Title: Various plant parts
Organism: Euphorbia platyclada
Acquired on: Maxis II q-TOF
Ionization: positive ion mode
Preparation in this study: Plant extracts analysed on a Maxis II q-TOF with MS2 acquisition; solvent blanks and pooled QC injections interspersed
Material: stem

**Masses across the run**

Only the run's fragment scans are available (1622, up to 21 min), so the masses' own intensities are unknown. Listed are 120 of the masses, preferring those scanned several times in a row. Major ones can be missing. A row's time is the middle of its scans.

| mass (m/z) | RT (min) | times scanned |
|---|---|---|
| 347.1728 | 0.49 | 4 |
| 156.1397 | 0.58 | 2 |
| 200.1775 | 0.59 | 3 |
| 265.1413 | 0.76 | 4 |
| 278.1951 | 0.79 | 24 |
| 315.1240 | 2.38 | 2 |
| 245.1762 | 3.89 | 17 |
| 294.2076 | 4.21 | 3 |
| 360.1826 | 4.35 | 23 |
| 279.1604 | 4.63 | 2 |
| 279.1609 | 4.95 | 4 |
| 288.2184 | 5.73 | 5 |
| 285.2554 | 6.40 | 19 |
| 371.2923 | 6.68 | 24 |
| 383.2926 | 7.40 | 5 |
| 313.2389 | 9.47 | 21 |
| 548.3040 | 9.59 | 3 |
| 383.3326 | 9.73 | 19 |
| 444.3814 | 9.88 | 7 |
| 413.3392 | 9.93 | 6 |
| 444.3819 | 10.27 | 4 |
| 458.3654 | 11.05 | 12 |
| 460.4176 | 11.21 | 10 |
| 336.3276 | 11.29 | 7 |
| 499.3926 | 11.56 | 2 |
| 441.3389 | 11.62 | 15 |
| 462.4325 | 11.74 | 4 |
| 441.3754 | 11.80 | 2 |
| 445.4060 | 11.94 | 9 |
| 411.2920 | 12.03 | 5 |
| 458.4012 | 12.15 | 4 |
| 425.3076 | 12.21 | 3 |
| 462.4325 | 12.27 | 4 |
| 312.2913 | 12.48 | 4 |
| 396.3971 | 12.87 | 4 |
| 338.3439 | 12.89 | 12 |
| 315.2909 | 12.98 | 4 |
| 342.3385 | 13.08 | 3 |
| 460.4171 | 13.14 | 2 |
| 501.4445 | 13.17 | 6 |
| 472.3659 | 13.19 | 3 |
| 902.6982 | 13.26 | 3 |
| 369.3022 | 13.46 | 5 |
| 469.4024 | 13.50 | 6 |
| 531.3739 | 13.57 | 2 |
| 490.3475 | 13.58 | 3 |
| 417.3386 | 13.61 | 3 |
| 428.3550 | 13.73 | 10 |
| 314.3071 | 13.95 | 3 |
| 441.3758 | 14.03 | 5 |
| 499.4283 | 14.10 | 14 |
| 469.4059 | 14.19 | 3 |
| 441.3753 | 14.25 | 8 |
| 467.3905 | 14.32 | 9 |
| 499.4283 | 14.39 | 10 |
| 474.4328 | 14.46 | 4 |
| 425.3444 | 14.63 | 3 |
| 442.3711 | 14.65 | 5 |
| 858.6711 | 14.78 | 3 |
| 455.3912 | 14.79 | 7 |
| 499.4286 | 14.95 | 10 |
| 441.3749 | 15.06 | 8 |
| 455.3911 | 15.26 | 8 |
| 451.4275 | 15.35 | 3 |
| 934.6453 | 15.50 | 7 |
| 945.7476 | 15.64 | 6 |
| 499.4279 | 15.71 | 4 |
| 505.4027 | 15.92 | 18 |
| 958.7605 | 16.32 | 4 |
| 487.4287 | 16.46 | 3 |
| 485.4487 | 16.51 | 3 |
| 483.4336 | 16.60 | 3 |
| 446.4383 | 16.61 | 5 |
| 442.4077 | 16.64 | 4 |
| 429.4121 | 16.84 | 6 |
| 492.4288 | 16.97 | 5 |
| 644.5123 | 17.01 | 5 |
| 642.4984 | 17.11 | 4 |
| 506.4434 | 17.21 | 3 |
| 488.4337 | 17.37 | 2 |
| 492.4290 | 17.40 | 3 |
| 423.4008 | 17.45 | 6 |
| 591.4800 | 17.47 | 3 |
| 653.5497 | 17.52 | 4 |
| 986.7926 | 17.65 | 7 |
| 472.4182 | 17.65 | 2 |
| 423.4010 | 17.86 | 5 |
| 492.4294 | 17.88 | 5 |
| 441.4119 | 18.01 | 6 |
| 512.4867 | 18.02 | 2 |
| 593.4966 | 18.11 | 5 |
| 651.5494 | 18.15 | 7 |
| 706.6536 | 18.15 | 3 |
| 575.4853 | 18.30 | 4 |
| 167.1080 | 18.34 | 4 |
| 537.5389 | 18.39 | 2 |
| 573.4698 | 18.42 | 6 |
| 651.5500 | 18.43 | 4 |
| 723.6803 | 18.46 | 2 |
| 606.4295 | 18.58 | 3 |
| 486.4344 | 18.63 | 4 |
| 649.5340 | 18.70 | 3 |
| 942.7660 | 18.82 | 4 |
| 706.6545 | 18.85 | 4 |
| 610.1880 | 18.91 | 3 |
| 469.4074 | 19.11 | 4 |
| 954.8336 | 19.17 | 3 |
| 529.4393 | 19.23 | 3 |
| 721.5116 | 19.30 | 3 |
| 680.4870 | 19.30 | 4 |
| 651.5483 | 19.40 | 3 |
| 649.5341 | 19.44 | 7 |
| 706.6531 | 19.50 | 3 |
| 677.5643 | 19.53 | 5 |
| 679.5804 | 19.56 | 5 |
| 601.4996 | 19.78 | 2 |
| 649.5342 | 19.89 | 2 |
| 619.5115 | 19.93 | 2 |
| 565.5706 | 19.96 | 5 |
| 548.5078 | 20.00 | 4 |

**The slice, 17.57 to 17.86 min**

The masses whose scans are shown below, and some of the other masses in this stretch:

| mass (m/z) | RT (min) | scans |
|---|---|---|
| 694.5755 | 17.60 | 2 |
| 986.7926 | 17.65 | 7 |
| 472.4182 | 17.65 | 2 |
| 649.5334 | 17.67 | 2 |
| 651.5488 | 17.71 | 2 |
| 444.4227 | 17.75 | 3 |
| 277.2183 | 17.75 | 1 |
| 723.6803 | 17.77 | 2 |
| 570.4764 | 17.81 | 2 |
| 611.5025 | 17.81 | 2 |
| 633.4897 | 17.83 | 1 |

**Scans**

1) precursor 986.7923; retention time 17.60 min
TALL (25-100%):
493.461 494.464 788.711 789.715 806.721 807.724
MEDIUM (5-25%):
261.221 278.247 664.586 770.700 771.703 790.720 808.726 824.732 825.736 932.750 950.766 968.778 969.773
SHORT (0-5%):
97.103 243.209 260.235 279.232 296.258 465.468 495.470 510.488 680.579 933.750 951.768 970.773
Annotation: Mass differences fit H2O to 968.778, C6H10O5 to 824.732.

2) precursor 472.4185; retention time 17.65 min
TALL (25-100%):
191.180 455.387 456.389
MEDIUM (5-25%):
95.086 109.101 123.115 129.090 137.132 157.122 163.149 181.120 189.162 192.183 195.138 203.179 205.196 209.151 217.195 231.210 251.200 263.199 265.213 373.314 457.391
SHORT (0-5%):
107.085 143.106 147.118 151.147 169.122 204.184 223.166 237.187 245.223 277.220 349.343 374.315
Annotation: Tentative composition C31H54NO2+.
Assigned peaks: m/z 95.086 C7H11+; m/z 109.101 C8H13+; m/z 129.090 C7H13O2+; m/z 137.132 C10H17+; m/z 157.122 C9H17O2+; m/z 169.122 C10H17O2+; m/z 189.162 C14H21+; m/z 195.138 C12H19O2+; m/z 205.196 C15H25+; m/z 217.195 C16H25+; m/z 231.210 C17H27+; m/z 237.187 C15H25O2+; m/z 251.200 C16H27O2+; m/z 263.199 C17H27O2+; m/z 265.213 C17H29O2+; m/z 349.343 C24H45O+; m/z 373.314 C25H41O2+; m/z 455.387 C31H51O2+

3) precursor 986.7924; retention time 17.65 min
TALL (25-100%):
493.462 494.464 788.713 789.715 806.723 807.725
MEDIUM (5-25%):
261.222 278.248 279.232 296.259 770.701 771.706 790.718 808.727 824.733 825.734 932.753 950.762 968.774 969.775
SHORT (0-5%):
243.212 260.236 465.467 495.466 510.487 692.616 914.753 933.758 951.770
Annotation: Mass differences fit H2O to 968.774, C6H10O5 to 824.733, C6H12O6 to 806.723.

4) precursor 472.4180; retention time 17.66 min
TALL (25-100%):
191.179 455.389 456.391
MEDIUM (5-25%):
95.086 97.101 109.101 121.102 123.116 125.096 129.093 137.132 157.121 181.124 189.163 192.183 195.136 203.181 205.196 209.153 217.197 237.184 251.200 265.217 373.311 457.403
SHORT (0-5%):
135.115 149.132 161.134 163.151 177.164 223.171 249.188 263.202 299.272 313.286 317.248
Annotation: Tentative composition C31H54NO2+.
Assigned peaks: m/z 95.086 C7H11+; m/z 97.101 C7H13+; m/z 109.101 C8H13+; m/z 125.096 C8H13O+; m/z 129.093 C7H13O2+; m/z 137.132 C10H17+; m/z 157.121 C9H17O2+; m/z 177.164 C13H21+; m/z 181.124 C11H17O2+; m/z 189.163 C14H21+; m/z 195.136 C12H19O2+; m/z 205.196 C15H25+; m/z 209.153 C13H21O2+; m/z 217.197 C16H25+; m/z 237.184 C15H25O2+; m/z 251.200 C16H27O2+; m/z 263.202 C17H27O2+; m/z 265.217 C17H29O2+; m/z 373.311 C25H41O2+; m/z 455.389 C31H51O2+

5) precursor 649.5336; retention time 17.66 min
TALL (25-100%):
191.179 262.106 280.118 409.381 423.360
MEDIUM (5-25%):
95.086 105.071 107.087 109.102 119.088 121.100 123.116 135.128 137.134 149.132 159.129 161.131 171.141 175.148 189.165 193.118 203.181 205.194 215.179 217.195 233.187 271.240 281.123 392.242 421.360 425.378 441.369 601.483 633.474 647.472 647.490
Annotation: Fragments with one fitting formula: 137.134 C10H17+, 109.102 C8H13+, 107.087 C8H11+, 95.086 C7H11+.

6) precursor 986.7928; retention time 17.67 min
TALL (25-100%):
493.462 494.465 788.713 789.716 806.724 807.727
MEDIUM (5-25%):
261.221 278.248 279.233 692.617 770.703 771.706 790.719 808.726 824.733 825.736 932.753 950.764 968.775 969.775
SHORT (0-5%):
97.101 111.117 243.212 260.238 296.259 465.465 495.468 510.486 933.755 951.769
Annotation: Mass differences fit H2O to 968.775, C6H10O5 to 824.733, C6H12O6 to 806.724.

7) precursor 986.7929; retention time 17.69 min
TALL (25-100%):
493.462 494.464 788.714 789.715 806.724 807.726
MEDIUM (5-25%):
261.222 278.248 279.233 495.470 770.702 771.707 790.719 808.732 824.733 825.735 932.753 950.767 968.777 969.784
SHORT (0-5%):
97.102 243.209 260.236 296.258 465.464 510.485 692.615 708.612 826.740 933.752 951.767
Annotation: Mass differences fit H2O to 968.777, C6H10O5 to 824.733, C6H12O6 to 806.724.

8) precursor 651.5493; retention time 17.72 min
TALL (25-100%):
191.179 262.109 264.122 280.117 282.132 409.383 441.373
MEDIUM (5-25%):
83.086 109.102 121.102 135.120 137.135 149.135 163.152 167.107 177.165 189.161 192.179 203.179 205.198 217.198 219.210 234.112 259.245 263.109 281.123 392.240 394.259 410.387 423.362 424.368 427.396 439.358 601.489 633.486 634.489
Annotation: Fragments with one fitting formula: 83.086 C6H11+.

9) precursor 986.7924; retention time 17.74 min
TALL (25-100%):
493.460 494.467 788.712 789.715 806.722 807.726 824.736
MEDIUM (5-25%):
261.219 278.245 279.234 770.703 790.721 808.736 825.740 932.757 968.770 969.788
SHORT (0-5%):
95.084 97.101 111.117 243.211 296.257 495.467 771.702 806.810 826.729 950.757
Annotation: Mass differences fit C6H10O5 to 824.736, C6H12O6 to 806.722.

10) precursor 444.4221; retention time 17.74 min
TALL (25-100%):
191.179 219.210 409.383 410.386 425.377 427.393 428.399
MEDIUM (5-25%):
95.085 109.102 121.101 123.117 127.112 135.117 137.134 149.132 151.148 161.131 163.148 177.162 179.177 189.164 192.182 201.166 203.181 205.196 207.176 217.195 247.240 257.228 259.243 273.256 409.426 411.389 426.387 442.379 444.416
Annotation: Ion C30H54NO+, likely [M+NH4]+ of C30H50O; structure open. This scan alone may not settle the call.
Assigned peaks: m/z 95.085 C7H11+; m/z 109.102 C8H13+; m/z 127.112 C8H15O+; m/z 137.134 C10H17+; m/z 151.148 C11H19+; m/z 161.131 C12H17+; m/z 177.162 C13H21+; m/z 189.164 C14H21+; m/z 205.196 C15H25+; m/z 207.176 C14H23O+; m/z 217.195 C16H25+; m/z 219.210 C16H27+; m/z 247.240 C18H31+; m/z 257.228 C19H29+; m/z 259.243 C19H31+; m/z 273.256 C20H33+; m/z 409.383 C30H49+; m/z 427.393 C30H51O+; m/z 444.416 C30H54NO+ precursor

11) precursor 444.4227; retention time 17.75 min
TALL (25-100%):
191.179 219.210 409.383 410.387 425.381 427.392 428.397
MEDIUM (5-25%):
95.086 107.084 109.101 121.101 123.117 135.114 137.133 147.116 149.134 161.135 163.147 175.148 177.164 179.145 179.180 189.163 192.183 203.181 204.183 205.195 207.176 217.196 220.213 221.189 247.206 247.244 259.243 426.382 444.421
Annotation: Ion C30H54NO+, likely [M+NH4]+ of C30H50O; structure open. This scan alone may not settle the call.
Assigned peaks: m/z 95.086 C7H11+; m/z 107.084 C8H11+; m/z 109.101 C8H13+; m/z 137.133 C10H17+; m/z 147.116 C11H15+; m/z 175.148 C13H19+; m/z 177.164 C13H21+; m/z 179.145 C12H19O+; m/z 179.180 C13H23+; m/z 189.163 C14H21+; m/z 205.195 C15H25+; m/z 207.176 C14H23O+; m/z 217.196 C16H25+; m/z 219.210 C16H27+; m/z 221.189 C15H25O+; m/z 247.206 C17H27O+; m/z 247.244 C18H31+; m/z 259.243 C19H31+; m/z 409.383 C30H49+; m/z 427.392 C30H51O+; m/z 444.421 C30H54NO+ precursor

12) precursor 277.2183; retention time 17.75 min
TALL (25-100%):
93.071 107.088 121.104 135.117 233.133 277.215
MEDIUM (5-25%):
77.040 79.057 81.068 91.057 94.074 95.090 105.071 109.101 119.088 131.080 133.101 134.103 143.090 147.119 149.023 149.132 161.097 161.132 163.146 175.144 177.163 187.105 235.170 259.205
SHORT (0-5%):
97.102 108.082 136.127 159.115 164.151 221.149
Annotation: Ion formula C18H29O2+; adduct and structure open. This scan alone may not settle the call.

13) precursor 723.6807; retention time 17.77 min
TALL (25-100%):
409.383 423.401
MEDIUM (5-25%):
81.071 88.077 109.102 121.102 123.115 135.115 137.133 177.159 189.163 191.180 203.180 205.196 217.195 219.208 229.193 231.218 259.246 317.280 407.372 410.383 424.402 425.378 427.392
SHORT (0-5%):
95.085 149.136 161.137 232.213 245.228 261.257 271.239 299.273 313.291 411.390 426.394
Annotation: Tentative composition C48H87N2O2+. Another ion of the same compound would help confirm this.
Assigned peaks: m/z 81.071 C6H9+; m/z 88.077 C4H10NO+; m/z 95.085 C7H11+; m/z 109.102 C8H13+; m/z 137.133 C10H17+; m/z 177.159 C8H21N2O2+; m/z 189.163 C14H21+; m/z 205.196 C15H25+; m/z 217.195 C16H25+; m/z 245.228 C18H29+; m/z 299.273 C22H35+; m/z 423.401 C31H51+; m/z 425.378 C30H49O+; m/z 427.392 C30H51O+

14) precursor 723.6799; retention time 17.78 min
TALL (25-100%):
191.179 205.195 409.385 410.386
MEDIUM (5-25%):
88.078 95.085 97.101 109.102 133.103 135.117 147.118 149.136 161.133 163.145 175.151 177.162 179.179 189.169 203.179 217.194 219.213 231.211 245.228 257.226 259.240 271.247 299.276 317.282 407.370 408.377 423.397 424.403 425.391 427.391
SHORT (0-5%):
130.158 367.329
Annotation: Tentative composition C48H87N2O2+. Another ion of the same compound would help confirm this.
Assigned peaks: m/z 95.085 C7H11+; m/z 97.101 C7H13+; m/z 109.102 C8H13+; m/z 130.158 C8H20N+; m/z 133.103 C10H13+; m/z 147.118 C11H15+; m/z 161.133 C12H17+; m/z 177.162 C13H21+; m/z 179.179 C13H23+; m/z 205.195 C15H25+; m/z 219.213 C16H27+; m/z 231.211 C17H27+; m/z 245.228 C18H29+; m/z 257.226 C19H29+; m/z 299.276 C22H35+; m/z 317.282 C22H37O+; m/z 367.329 C22H43N2O2+; m/z 407.370 C30H47+; m/z 409.385 C30H49+; m/z 425.391 C29H49N2+; m/z 427.391 C30H51O+

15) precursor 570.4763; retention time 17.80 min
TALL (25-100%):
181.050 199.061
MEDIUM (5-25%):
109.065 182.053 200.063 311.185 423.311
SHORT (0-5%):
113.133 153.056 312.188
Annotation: Ion C33H64NO6+, likely [M+NH4]+ of C33H60O6; structure open.
Candidates for C33H60O6 [M+NH4]+, with the chance of each: tris(2-ethylhexyl) cyclohexane-1,2,4-tricarboxylate, CCCCC(CC)COC(=O)C1CCC(C(=O)OCC(CC)CCCC)C(C(=O)OCC(CC)CCCC)C1: 0.16; tris(2-ethylhexyl) cyclohexane-1,2,3-tricarboxylate, CCCCC(CC)COC(=O)C1CCCC(C(=O)OCC(CC)CCCC)C1C(=O)OCC(CC)CCCC: 0.10; tris(2-ethylhexyl) cyclohexane-1,3,5-tricarboxylate, CCCCC(CC)COC(=O)C1CC(C(=O)OCC(CC)CCCC)CC(C(=O)OCC(CC)CCCC)C1: 0.07; trioctyl cyclohexane-1,3,5-tricarboxylate, CCCCCCCCOC(=O)C1CC(C(=O)OCCCCCCCC)CC(C(=O)OCCCCCCCC)C1: 0.05; tris(6-methylheptyl) cyclohexane-1,3,5-tricarboxylate, CC(C)CCCCCOC(=O)C1CC(C(=O)OCCCCCC(C)C)CC(C(=O)OCCCCCC(C)C)C1: 0.04; none of these: 0.58
Assigned peaks: m/z 109.065 C7H9O+; m/z 181.050 C9H9O4+; m/z 199.061 C9H11O5+; m/z 311.185 C17H27O5+

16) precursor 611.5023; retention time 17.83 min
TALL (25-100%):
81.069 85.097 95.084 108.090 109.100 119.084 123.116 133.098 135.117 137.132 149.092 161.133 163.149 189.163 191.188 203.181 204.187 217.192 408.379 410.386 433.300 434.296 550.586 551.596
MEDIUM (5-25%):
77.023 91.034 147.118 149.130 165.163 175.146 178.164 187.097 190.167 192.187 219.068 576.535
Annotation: Tentative composition C40H67O4+. This scan alone may not settle the call.
Assigned peaks: m/z 77.023 C2H5O3+; m/z 81.069 C6H9+; m/z 95.084 C7H11+; m/z 109.100 C8H13+; m/z 119.084 C9H11+; m/z 137.132 C10H17+; m/z 147.118 C11H15+; m/z 161.133 C12H17+; m/z 165.163 C12H21+; m/z 187.097 C9H15O4+; m/z 189.163 C14H21+; m/z 219.068 C12H11O4+

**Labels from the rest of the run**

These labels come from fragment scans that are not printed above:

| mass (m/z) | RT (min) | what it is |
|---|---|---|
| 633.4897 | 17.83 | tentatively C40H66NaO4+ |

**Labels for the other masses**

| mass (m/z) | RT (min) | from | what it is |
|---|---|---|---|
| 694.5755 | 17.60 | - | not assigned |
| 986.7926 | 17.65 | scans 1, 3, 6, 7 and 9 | not assigned |
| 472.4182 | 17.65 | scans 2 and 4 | tentatively C31H54NO2+ |
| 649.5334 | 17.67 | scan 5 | not assigned |
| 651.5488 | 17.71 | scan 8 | not assigned |
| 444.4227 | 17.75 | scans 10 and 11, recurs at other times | probably C30H50O [M+NH4]+ (perhaps background, or a peak's tail) |
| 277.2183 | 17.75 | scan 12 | probably C18H29O2+ |
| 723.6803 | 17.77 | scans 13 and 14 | tentatively C48H87N2O2+ |
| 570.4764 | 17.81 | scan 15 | probably C33H60O6 [M+NH4]+ |
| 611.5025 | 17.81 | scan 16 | tentatively C40H67O4+ |